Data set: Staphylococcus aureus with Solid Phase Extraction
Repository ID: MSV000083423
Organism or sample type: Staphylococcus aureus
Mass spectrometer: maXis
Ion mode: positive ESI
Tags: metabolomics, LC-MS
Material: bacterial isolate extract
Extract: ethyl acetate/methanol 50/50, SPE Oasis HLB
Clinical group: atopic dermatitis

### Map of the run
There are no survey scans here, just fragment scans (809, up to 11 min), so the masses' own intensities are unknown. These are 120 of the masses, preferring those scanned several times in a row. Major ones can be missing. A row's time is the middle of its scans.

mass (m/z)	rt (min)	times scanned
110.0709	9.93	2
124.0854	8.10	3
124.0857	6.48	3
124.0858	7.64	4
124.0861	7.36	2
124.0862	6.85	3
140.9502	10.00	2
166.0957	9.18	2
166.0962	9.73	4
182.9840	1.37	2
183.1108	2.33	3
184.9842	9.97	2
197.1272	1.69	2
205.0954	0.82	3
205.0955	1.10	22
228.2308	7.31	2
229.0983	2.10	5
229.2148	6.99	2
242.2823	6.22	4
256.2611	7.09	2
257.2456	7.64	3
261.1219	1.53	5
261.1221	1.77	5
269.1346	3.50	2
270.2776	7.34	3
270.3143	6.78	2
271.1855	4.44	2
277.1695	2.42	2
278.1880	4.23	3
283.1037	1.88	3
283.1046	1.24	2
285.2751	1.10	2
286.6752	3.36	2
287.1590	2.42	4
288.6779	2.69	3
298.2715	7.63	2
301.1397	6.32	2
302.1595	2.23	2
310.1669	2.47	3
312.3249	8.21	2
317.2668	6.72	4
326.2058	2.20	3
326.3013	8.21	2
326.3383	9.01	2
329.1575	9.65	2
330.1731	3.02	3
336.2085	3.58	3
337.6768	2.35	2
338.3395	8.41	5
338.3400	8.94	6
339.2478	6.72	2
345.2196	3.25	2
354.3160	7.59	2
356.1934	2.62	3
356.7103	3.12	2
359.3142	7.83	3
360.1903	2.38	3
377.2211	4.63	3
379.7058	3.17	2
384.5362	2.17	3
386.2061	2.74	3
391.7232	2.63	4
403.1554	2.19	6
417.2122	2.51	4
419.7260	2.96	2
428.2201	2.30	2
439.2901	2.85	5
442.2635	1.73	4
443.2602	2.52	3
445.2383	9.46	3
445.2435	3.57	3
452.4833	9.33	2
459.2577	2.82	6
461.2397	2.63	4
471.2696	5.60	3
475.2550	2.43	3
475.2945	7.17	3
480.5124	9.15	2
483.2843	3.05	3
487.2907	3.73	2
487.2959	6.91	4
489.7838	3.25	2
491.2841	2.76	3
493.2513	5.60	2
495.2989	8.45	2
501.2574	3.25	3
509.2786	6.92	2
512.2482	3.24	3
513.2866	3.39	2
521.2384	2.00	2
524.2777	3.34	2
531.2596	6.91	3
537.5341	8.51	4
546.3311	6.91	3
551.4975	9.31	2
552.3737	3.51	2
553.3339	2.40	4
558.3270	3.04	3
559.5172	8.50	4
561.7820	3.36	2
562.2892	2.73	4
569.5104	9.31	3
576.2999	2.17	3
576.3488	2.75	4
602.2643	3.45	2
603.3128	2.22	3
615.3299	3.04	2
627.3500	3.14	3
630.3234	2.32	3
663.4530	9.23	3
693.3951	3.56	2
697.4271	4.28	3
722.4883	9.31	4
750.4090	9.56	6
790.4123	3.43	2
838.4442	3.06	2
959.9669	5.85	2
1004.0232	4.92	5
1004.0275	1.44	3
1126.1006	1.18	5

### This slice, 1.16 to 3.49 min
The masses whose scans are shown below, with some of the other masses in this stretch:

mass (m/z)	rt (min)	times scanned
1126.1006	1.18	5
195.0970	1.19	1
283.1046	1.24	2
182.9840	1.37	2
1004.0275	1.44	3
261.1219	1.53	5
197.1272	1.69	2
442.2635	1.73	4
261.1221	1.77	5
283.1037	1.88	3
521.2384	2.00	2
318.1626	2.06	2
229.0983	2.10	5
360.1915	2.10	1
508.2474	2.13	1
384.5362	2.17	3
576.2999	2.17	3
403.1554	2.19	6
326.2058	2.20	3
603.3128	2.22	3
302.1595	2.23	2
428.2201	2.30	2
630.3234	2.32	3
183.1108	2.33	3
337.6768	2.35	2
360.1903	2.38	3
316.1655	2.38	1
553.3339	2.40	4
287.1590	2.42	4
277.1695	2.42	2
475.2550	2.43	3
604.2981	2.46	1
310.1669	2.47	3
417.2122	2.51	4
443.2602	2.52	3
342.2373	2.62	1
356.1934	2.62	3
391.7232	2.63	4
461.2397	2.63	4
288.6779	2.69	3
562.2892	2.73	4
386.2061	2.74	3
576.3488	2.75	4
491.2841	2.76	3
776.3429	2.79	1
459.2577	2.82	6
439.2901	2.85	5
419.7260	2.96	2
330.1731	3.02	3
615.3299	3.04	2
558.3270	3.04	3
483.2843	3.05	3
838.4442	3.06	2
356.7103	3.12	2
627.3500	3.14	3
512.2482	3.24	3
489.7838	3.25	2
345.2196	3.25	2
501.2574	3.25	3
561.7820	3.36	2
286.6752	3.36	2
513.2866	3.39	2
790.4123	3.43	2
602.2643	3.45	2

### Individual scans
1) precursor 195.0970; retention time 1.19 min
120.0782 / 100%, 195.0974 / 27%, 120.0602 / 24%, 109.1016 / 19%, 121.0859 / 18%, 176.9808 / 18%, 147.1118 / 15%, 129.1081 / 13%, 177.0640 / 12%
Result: Low-mass fragments fit 109.1016 C8H13+. Candidate ion formulas, none certain: C6H15N2O5+, score 0.21. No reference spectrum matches.

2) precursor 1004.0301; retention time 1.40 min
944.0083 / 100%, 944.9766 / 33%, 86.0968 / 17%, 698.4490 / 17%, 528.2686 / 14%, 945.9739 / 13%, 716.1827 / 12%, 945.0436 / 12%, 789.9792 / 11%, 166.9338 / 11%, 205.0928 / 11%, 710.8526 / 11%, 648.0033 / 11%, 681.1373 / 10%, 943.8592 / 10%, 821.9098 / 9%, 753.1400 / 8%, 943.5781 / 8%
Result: Precursor loses C2H4O2 to 944.0083. Low-mass fragments fit 86.0968 C5H12N+. Possible markers: 86.0968 (leucine or isoleucine immonium). No formula scored well. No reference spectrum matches.

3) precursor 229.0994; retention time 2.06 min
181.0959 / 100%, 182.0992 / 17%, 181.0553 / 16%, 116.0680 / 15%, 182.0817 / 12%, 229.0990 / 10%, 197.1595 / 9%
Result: Ion C10H17N2O2S+, likely [M+H]+ of C10H16N2O2S; structure open. This scan alone may not settle the call.
Peak assignments:
  m/z 181.0959 C9H13N2O2+ loss of CH4S
  m/z 229.0990 C10H17N2O2S+ precursor
Possible structures for C10H16N2O2S [M+H]+ (probability):
  cyclo(methionylpropyl), CSCCC1NC(=O)C2CCCN2C1=O 26%
  something else 74%

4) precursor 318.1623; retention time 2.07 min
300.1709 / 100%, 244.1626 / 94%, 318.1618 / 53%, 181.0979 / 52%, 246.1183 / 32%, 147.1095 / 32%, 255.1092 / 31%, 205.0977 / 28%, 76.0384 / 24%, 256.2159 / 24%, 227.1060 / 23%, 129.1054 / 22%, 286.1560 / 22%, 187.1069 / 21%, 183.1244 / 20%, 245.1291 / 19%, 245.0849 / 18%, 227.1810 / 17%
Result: Precursor loses C2H2O3 to 244.1626. Low-mass fragments fit 76.0384 C2H6NO2+. No formula scored well. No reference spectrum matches.

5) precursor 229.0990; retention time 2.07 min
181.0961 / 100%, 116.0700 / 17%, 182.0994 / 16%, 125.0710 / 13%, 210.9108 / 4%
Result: Precursor loses CH4S to 181.0961. Low-mass fragments fit 116.0700 C5H10NO2+. Candidate ion formulas, none certain: C10H17N2O2S+, score 0.42. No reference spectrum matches.

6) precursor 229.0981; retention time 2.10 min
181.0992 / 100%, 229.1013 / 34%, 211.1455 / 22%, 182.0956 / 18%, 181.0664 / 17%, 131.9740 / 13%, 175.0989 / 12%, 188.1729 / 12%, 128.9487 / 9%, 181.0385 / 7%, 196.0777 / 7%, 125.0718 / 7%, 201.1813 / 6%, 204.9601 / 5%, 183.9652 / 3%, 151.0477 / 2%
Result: Ion formula C10H17N2O2S+; adduct and structure open. This scan alone may not settle the call.

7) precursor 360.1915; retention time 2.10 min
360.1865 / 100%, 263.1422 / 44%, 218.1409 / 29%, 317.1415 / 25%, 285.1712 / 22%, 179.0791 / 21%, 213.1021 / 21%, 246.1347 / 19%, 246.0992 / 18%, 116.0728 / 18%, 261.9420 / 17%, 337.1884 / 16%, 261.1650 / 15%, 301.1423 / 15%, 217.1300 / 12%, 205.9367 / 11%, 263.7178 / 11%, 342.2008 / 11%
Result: [M+H]+ of C19H25N3O4; a weak lead is Pro-Phe-Pro, O=C(NC(Cc1ccccc1)C(=O)N1CCCC1C(=O)O)C1CCCN1 or something close to it. Class: Polypeptides. This scan alone may not settle the call.
Peak assignments:
  m/z 179.0791 C9H11N2O2+
  m/z 213.1021 C13H13N2O+
  m/z 301.1423 C18H21O4+ loss of CH5N3
  m/z 360.1865 C19H26N3O4+ precursor

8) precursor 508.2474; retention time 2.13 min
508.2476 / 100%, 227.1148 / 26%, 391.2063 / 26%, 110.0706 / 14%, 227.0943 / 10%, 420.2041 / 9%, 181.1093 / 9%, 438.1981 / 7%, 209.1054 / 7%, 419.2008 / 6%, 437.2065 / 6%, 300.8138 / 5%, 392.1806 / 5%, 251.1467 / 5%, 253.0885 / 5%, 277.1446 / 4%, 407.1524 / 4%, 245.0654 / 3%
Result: Candidate ion formulas, none certain: C33H34NO4+, score 0.23. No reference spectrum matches.

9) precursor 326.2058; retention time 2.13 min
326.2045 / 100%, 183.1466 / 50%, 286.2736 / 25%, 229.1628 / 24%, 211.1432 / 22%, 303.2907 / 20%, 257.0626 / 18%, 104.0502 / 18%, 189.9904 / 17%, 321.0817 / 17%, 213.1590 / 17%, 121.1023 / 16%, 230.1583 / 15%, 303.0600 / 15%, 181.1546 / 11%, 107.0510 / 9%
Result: Best ion formula, uncertain: C16H28N3O4+. This scan alone may not settle the call.

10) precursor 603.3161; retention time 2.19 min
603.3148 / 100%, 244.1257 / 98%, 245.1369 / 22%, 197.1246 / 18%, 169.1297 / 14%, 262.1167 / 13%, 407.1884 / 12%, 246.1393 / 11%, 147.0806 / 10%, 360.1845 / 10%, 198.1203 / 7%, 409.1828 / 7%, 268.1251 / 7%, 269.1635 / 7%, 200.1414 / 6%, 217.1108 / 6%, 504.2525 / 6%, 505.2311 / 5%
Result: [M+H]+ of C29H42N6O8; probably CC(C)C(N)C(=O)N1CCCC1C(=O)NC(Cc1ccc(O)cc1)C(=O)N1CCCC1C(=O)NC(CCC(N)=O)C(=O)O or a near isomer. This scan alone may not settle the call.
Peak assignments:
  m/z 147.0806 C10H11O+
  m/z 197.1246 C5H17N4O4+
  m/z 200.1414 C14H18N+
  m/z 262.1167 C13H16N3O3+
  m/z 268.1251 C7H18N5O6+
  m/z 269.1635 C17H21N2O+
  m/z 360.1845 C14H26N5O6+
  m/z 505.2311 C24H33N4O8+ loss of C5H10N2
  m/z 603.3148 C29H43N6O8+ precursor

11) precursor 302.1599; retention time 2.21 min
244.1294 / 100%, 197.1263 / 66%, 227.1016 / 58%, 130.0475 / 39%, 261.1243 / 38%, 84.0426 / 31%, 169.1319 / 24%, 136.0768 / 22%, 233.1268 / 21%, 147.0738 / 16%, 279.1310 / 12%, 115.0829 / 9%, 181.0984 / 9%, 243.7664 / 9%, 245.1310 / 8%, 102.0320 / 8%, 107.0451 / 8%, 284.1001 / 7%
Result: Best ion formula, uncertain: C14H24NO6+. This scan alone may not settle the call.

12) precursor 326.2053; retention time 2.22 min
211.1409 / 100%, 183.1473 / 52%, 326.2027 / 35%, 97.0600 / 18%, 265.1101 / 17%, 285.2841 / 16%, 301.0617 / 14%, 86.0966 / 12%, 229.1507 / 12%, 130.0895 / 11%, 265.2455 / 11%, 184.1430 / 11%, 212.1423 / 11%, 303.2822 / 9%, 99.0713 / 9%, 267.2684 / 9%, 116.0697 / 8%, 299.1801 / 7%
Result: Ion C16H28N3O4+, likely [M+H]+ of C16H27N3O4; structure open. This scan alone may not settle the call.
Peak assignments:
  m/z 86.0966 C5H12N+
  m/z 116.0697 C5H10NO2+
  m/z 183.1473 C10H19N2O+
  m/z 184.1430 C9H18N3O+
  m/z 211.1409 C11H19N2O2+
  m/z 326.2027 C16H28N3O4+ precursor
Possible structures for C16H27N3O4 [M+H]+ (probability):
  Pro-Leu-Pro, CC(C)CC(NC(=O)C1CCCN1)C(=O)N1CCCC1C(=O)O 19%
  Pro-Ile-Pro, CCC(C)C(NC(=O)C1CCCN1)C(=O)N1CCCC1C(=O)O 12%
  CC(C)C(NC(=O)C1CCN(C(=O)C2CCCN2)CC1)C(=O)O 3%
  something else 66%

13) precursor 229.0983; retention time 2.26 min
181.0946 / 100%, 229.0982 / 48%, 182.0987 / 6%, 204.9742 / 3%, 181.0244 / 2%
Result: [M+H]+ of C10H16N2O2S; a weak lead is cyclo(methionylpropyl), CSCCC1NC(=O)C2CCCN2C1=O or something close to it. Class: Carboxylic acids and derivatives.
Peak assignments:
  m/z 181.0946 C9H13N2O2+ loss of CH4S
  m/z 229.0982 C10H17N2O2S+ precursor

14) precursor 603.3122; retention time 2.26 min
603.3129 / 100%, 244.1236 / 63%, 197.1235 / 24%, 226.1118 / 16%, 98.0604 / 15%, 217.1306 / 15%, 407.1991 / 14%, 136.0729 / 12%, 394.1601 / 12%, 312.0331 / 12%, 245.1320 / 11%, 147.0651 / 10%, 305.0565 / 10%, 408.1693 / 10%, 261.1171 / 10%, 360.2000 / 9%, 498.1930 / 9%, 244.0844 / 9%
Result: [M+H]+ of C29H42N6O8; probably CC(C)C(N)C(=O)N1CCCC1C(=O)NC(Cc1ccc(O)cc1)C(=O)N1CCCC1C(=O)NC(CCC(N)=O)C(=O)O or a near isomer. Class: Polypeptides. This scan alone may not settle the call.
Peak assignments:
  m/z 98.0604 C5H8NO+
  m/z 197.1235 C5H17N4O4+
  m/z 226.1118 C5H16N5O5+
  m/z 244.1236 C5H18N5O6+
  m/z 603.3129 C29H43N6O8+ precursor

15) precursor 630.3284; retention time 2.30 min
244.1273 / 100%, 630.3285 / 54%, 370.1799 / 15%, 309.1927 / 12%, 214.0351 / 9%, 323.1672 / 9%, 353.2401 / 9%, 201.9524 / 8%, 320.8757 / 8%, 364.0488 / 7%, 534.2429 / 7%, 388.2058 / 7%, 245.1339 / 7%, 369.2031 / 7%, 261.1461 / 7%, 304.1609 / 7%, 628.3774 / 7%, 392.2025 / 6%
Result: Ion C30H44N7O8+, likely [M+H]+ of C30H43N7O8; structure open. This scan alone may not settle the call.
Peak assignments:
  m/z 304.1609 C11H22N5O5+
  m/z 364.0488 C13H10N5O8+
  m/z 370.1799 C14H24N7O5+
  m/z 534.2429 C27H32N7O5+
  m/z 630.3285 C30H44N7O8+ precursor
Possible structures for C30H43N7O8 [M+H]+ (probability):
  NCCCCC(NC(=O)C1CCC(=O)N1)C(=O)NC(Cc1ccccc1)C(=O)N1CCCC1C(=O)NC(CCC(N)=O)C(=O)O (in silico) 14%
  something else 86%

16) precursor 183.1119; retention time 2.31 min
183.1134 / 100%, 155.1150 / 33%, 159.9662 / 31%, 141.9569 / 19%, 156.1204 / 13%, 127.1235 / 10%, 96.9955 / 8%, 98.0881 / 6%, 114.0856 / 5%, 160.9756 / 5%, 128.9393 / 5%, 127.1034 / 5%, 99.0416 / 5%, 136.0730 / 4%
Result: Ion formula C9H15N2O2+; adduct and structure open. This scan alone may not settle the call.

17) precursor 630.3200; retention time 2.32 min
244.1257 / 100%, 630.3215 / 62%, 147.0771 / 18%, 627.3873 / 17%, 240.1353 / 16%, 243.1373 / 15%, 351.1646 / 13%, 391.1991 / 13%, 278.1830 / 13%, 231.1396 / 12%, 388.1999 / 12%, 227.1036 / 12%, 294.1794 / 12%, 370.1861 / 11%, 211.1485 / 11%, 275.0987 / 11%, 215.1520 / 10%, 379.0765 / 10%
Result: Ion C30H44N7O8+, likely [M+H]+ of C30H43N7O8; structure open. This scan alone may not settle the call.
Peak assignments:
  m/z 147.0771 C5H11N2O3+
  m/z 215.1520 C14H19N2+
  m/z 231.1396 C15H19O2+
  m/z 243.1373 C16H19O2+
  m/z 630.3215 C30H44N7O8+ precursor
Possible structures for C30H43N7O8 [M+H]+ (probability):
  NCCCCC(NC(=O)C1CCC(=O)N1)C(=O)NC(Cc1ccccc1)C(=O)N1CCCC1C(=O)NC(CCC(N)=O)C(=O)O (in silico) 13%
  something else 87%

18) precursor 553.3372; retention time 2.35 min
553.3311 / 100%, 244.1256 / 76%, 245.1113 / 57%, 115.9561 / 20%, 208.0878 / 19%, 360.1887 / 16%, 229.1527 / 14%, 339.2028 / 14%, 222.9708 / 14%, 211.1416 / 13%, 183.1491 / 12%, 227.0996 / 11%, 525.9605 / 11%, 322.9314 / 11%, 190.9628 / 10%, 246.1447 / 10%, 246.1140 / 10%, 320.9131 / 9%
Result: Best ion formula, uncertain: C26H45N6O7+. This scan alone may not settle the call.
Peak assignments:
  m/z 183.1491 C10H19N2O+
  m/z 229.1527 C11H21N2O3+
  m/z 246.1447 C10H20N3O4+
  m/z 339.2028 C16H27N4O4+
  m/z 553.3311 C26H45N6O7+ precursor
Possible structures for C26H44N6O7 [M+H]+ (probability):
  CC(C)CC(N)C(=O)N1CCCC1C(=O)NC(C(=O)N1CCCC1C(=O)NC(CCC(N)=O)C(=O)O)C(C)C 24%
  something else 76%

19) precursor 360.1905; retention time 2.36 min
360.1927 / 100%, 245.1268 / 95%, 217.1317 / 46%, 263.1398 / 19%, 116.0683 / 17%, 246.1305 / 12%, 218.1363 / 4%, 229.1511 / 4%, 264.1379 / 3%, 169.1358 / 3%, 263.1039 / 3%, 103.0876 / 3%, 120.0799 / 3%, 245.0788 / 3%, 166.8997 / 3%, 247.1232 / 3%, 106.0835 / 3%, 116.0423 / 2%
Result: [M+H]+ of C19H25N3O4; a weak lead is Pro-Phe-Pro, O=C(NC(Cc1ccccc1)C(=O)N1CCCC1C(=O)O)C1CCCN1 or something close to it. Class: Polypeptides.
Peak assignments:
  m/z 217.1317 C13H17N2O+
  m/z 245.1268 C14H17N2O2+
  m/z 263.1398 C14H19N2O3+ loss of C5H7NO
  m/z 360.1927 C19H26N3O4+ precursor

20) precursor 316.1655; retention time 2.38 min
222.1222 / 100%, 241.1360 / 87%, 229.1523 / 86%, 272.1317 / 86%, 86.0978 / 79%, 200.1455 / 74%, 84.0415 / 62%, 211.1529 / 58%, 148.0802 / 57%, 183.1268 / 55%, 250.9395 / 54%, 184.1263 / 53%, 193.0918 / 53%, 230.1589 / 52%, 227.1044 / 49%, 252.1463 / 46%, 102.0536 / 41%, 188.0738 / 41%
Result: Precursor loses C2H5NO2 to 241.1360. Low-mass fragments fit 102.0536 C4H8NO2+, 86.0978 C5H12N+. Possible markers: 86.0978 (leucine or isoleucine immonium). No formula scored well. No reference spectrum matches.

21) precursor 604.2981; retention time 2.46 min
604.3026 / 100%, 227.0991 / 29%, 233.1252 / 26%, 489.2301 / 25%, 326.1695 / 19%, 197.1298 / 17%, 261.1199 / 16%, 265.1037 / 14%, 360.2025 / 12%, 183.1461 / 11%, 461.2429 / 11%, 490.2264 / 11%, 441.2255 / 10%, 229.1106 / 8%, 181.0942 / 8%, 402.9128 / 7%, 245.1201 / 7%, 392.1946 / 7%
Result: [M+H]+ of C29H41N5O9; a weak lead is beta-casochemotide-1, CC(C)C(NC(=O)C1CCCN1C(=O)C(N)Cc1ccc(O)cc1)C(=O)NC(CCC(=O)O)C(=O)N1CCCC1C(=O)O or something close to it. Class: Polypeptides. This scan alone may not settle the call.
Peak assignments:
  m/z 489.2301 C24H33N4O7+
  m/z 604.3026 C29H42N5O9+ precursor

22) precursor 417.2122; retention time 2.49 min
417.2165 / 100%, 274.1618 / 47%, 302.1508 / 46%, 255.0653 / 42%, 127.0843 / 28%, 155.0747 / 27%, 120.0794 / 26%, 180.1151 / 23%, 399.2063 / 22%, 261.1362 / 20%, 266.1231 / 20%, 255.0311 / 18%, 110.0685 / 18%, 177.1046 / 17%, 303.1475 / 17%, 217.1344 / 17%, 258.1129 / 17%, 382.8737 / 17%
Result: Ion C21H29N4O5+, likely [M+H]+ of C21H28N4O5; structure open. Class: Polypeptides. This scan alone may not settle the call.
Peak assignments:
  m/z 120.0794 C8H10N+
  m/z 127.0843 C6H11N2O+
  m/z 217.1344 C13H17N2O+
  m/z 255.0653 C15H11O4+
  m/z 258.1129 C15H16NO3+
  m/z 274.1618 C13H24NO5+
  m/z 302.1508 C16H20N3O3+
  m/z 417.2165 C21H29N4O5+ precursor
Possible structures for C21H28N4O5 [M+H]+ (probability):
  NCC(=O)N1CCCC1C(=O)NC(Cc1ccccc1)C(=O)N1CCCC1C(=O)O (in silico) 14%
  something else 86%

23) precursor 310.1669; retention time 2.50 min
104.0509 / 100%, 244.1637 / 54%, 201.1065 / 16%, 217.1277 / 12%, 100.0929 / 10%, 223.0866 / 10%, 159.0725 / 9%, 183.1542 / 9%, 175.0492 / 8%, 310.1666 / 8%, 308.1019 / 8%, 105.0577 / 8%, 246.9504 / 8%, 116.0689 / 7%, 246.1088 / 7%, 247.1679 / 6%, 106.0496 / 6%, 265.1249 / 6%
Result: Low-mass fragments fit 116.0689 C5H10NO2+. Candidate ion formulas, none certain: C13H28NO5S+, score 0.08. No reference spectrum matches.

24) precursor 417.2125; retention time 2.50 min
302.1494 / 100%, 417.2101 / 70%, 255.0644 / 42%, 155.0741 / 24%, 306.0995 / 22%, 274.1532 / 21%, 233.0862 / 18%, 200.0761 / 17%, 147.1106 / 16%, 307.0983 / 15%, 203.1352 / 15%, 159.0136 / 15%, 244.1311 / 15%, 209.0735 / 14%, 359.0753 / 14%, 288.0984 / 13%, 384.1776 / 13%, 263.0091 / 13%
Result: Ion C21H29N4O5+, likely [M+H]+ of C21H28N4O5; structure open. Class: Polypeptides. This scan alone may not settle the call.
Peak assignments:
  m/z 147.1106 C6H15N2O2+
  m/z 233.0862 C7H13N4O5+
  m/z 244.1311 C15H18NO2+
  m/z 255.0644 C15H11O4+
  m/z 274.1532 C15H20N3O2+
  m/z 302.1494 C16H20N3O3+
  m/z 417.2101 C21H29N4O5+ precursor
Possible structures for C21H28N4O5 [M+H]+ (probability):
  NCC(=O)N1CCCC1C(=O)NC(Cc1ccccc1)C(=O)N1CCCC1C(=O)O (in silico) 14%
  something else 86%

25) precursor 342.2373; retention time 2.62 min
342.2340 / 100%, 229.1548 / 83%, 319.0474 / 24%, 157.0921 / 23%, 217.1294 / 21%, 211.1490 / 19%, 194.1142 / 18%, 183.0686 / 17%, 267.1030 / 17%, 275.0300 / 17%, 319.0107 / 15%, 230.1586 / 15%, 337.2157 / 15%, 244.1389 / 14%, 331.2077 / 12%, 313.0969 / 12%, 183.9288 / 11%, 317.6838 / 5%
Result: Ion C17H32N3O4+, likely [M+H]+ of C17H31N3O4; structure open. This scan alone may not settle the call.
Peak assignments:
  m/z 194.1142 C6H16N3O4+
  m/z 211.1490 C16H19+
  m/z 229.1548 C11H21N2O3+
  m/z 342.2340 C17H32N3O4+ precursor
Possible structures for C17H31N3O4 [M+H]+ (probability):
  diprotin A, CCC(C)C(N)C(=O)N1CCCC1C(=O)NC(C(=O)O)C(C)CC 32%
  Leu-Pro-Ile, CCC(C)C(NC(=O)C1CCCN1C(=O)C(N)CC(C)C)C(=O)O 4%
  Ile-Pro-Leu, CCC(C)C(N)C(=O)N1CCCC1C(=O)NC(CC(C)C)C(=O)O 3%
  something else 61%

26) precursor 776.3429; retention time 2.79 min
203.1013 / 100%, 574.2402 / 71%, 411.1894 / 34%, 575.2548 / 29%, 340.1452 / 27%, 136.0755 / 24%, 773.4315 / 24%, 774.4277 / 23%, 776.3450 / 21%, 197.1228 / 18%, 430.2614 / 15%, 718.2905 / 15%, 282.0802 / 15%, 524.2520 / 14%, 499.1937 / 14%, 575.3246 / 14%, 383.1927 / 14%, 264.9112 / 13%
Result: Best ion formula, uncertain: C35H50N7O13+. The call may need more than this one scan.
Peak assignments:
  m/z 136.0755 C8H10NO+
  m/z 197.1228 C5H17N4O4+
  m/z 718.2905 C33H44N5O13+ loss of C2H6N2
  m/z 776.3450 C35H50N7O13+ precursor

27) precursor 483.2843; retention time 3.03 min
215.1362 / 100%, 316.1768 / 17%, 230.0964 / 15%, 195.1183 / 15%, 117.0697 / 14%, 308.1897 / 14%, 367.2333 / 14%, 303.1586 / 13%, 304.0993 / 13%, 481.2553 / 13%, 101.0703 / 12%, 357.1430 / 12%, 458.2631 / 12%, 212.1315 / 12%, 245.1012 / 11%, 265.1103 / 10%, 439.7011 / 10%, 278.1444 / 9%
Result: Low-mass fragments fit 101.0703 C4H9N2O+. Candidate ion formulas, none certain: C28H39N2O5+, score 0.11. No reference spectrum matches.

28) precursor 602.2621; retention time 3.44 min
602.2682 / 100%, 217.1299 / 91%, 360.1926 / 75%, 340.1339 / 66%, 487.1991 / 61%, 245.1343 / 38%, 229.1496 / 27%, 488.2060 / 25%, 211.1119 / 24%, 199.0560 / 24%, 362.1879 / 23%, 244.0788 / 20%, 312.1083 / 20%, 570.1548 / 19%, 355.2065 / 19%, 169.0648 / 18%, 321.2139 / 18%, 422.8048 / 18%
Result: Best ion formula, uncertain: C29H40N5O7S+. The call may need more than this one scan.
Peak assignments:
  m/z 217.1299 C8H17N4O3+
  m/z 602.2682 C29H40N5O7S+ precursor

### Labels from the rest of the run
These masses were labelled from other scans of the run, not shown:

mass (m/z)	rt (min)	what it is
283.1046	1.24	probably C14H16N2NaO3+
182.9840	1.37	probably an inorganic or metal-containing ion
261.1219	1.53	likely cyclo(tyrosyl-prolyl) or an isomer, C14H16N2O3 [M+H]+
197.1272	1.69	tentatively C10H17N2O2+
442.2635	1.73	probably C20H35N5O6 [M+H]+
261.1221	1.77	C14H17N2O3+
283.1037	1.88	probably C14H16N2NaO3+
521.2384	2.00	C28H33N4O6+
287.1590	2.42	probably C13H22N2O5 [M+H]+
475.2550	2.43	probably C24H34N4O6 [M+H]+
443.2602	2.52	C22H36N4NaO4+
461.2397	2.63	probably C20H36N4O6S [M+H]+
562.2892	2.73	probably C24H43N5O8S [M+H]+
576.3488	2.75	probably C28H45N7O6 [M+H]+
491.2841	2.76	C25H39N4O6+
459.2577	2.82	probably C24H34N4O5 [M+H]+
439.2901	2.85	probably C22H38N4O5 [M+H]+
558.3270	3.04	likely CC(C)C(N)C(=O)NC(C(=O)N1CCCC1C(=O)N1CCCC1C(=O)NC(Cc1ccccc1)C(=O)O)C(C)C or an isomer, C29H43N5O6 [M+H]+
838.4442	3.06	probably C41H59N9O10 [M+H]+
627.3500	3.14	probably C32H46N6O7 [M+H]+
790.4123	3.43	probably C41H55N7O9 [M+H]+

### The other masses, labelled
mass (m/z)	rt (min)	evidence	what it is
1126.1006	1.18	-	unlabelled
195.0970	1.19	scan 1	unlabelled
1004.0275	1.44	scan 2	unlabelled
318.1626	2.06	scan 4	unlabelled
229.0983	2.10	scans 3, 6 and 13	tentatively cyclo(methionylpropyl) or an isomer, C10H16N2O2S [M+H]+
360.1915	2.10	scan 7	tentatively Pro-Phe-Pro or an isomer, C19H25N3O4 [M+H]+
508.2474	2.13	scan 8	unlabelled
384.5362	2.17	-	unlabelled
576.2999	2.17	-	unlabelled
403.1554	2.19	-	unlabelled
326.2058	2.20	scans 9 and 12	probably C16H27N3O4 [M+H]+
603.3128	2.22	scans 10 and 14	likely CC(C)C(N)C(=O)N1CCCC1C(=O)NC(Cc1ccc(O)cc1)C(=O)N1CCCC1C(=O)NC(CCC(N)=O)C(=O)O or an isomer, C29H42N6O8 [M+H]+
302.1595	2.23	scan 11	tentatively C14H24NO6+
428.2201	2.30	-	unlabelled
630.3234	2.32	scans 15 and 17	probably C30H43N7O8 [M+H]+
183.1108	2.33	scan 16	probably C9H15N2O2+
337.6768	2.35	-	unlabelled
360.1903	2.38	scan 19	tentatively Pro-Phe-Pro or an isomer, C19H25N3O4 [M+H]+
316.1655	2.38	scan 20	unlabelled
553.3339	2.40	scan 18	tentatively C26H45N6O7+
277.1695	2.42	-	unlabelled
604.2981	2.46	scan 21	tentatively beta-casochemotide-1 or an isomer, C29H41N5O9 [M+H]+
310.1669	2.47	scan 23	unlabelled
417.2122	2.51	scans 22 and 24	probably C21H28N4O5 [M+H]+
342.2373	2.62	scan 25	probably C17H31N3O4 [M+H]+
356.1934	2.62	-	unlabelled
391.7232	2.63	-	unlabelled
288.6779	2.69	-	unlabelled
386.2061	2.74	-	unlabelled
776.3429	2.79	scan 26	tentatively C35H50N7O13+
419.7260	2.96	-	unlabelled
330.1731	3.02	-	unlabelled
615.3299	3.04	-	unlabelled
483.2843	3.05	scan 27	unlabelled
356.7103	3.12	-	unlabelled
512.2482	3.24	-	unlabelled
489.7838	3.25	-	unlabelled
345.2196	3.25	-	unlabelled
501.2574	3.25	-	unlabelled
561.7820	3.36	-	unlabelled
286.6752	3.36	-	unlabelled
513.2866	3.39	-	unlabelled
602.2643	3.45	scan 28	tentatively C29H40N5O7S+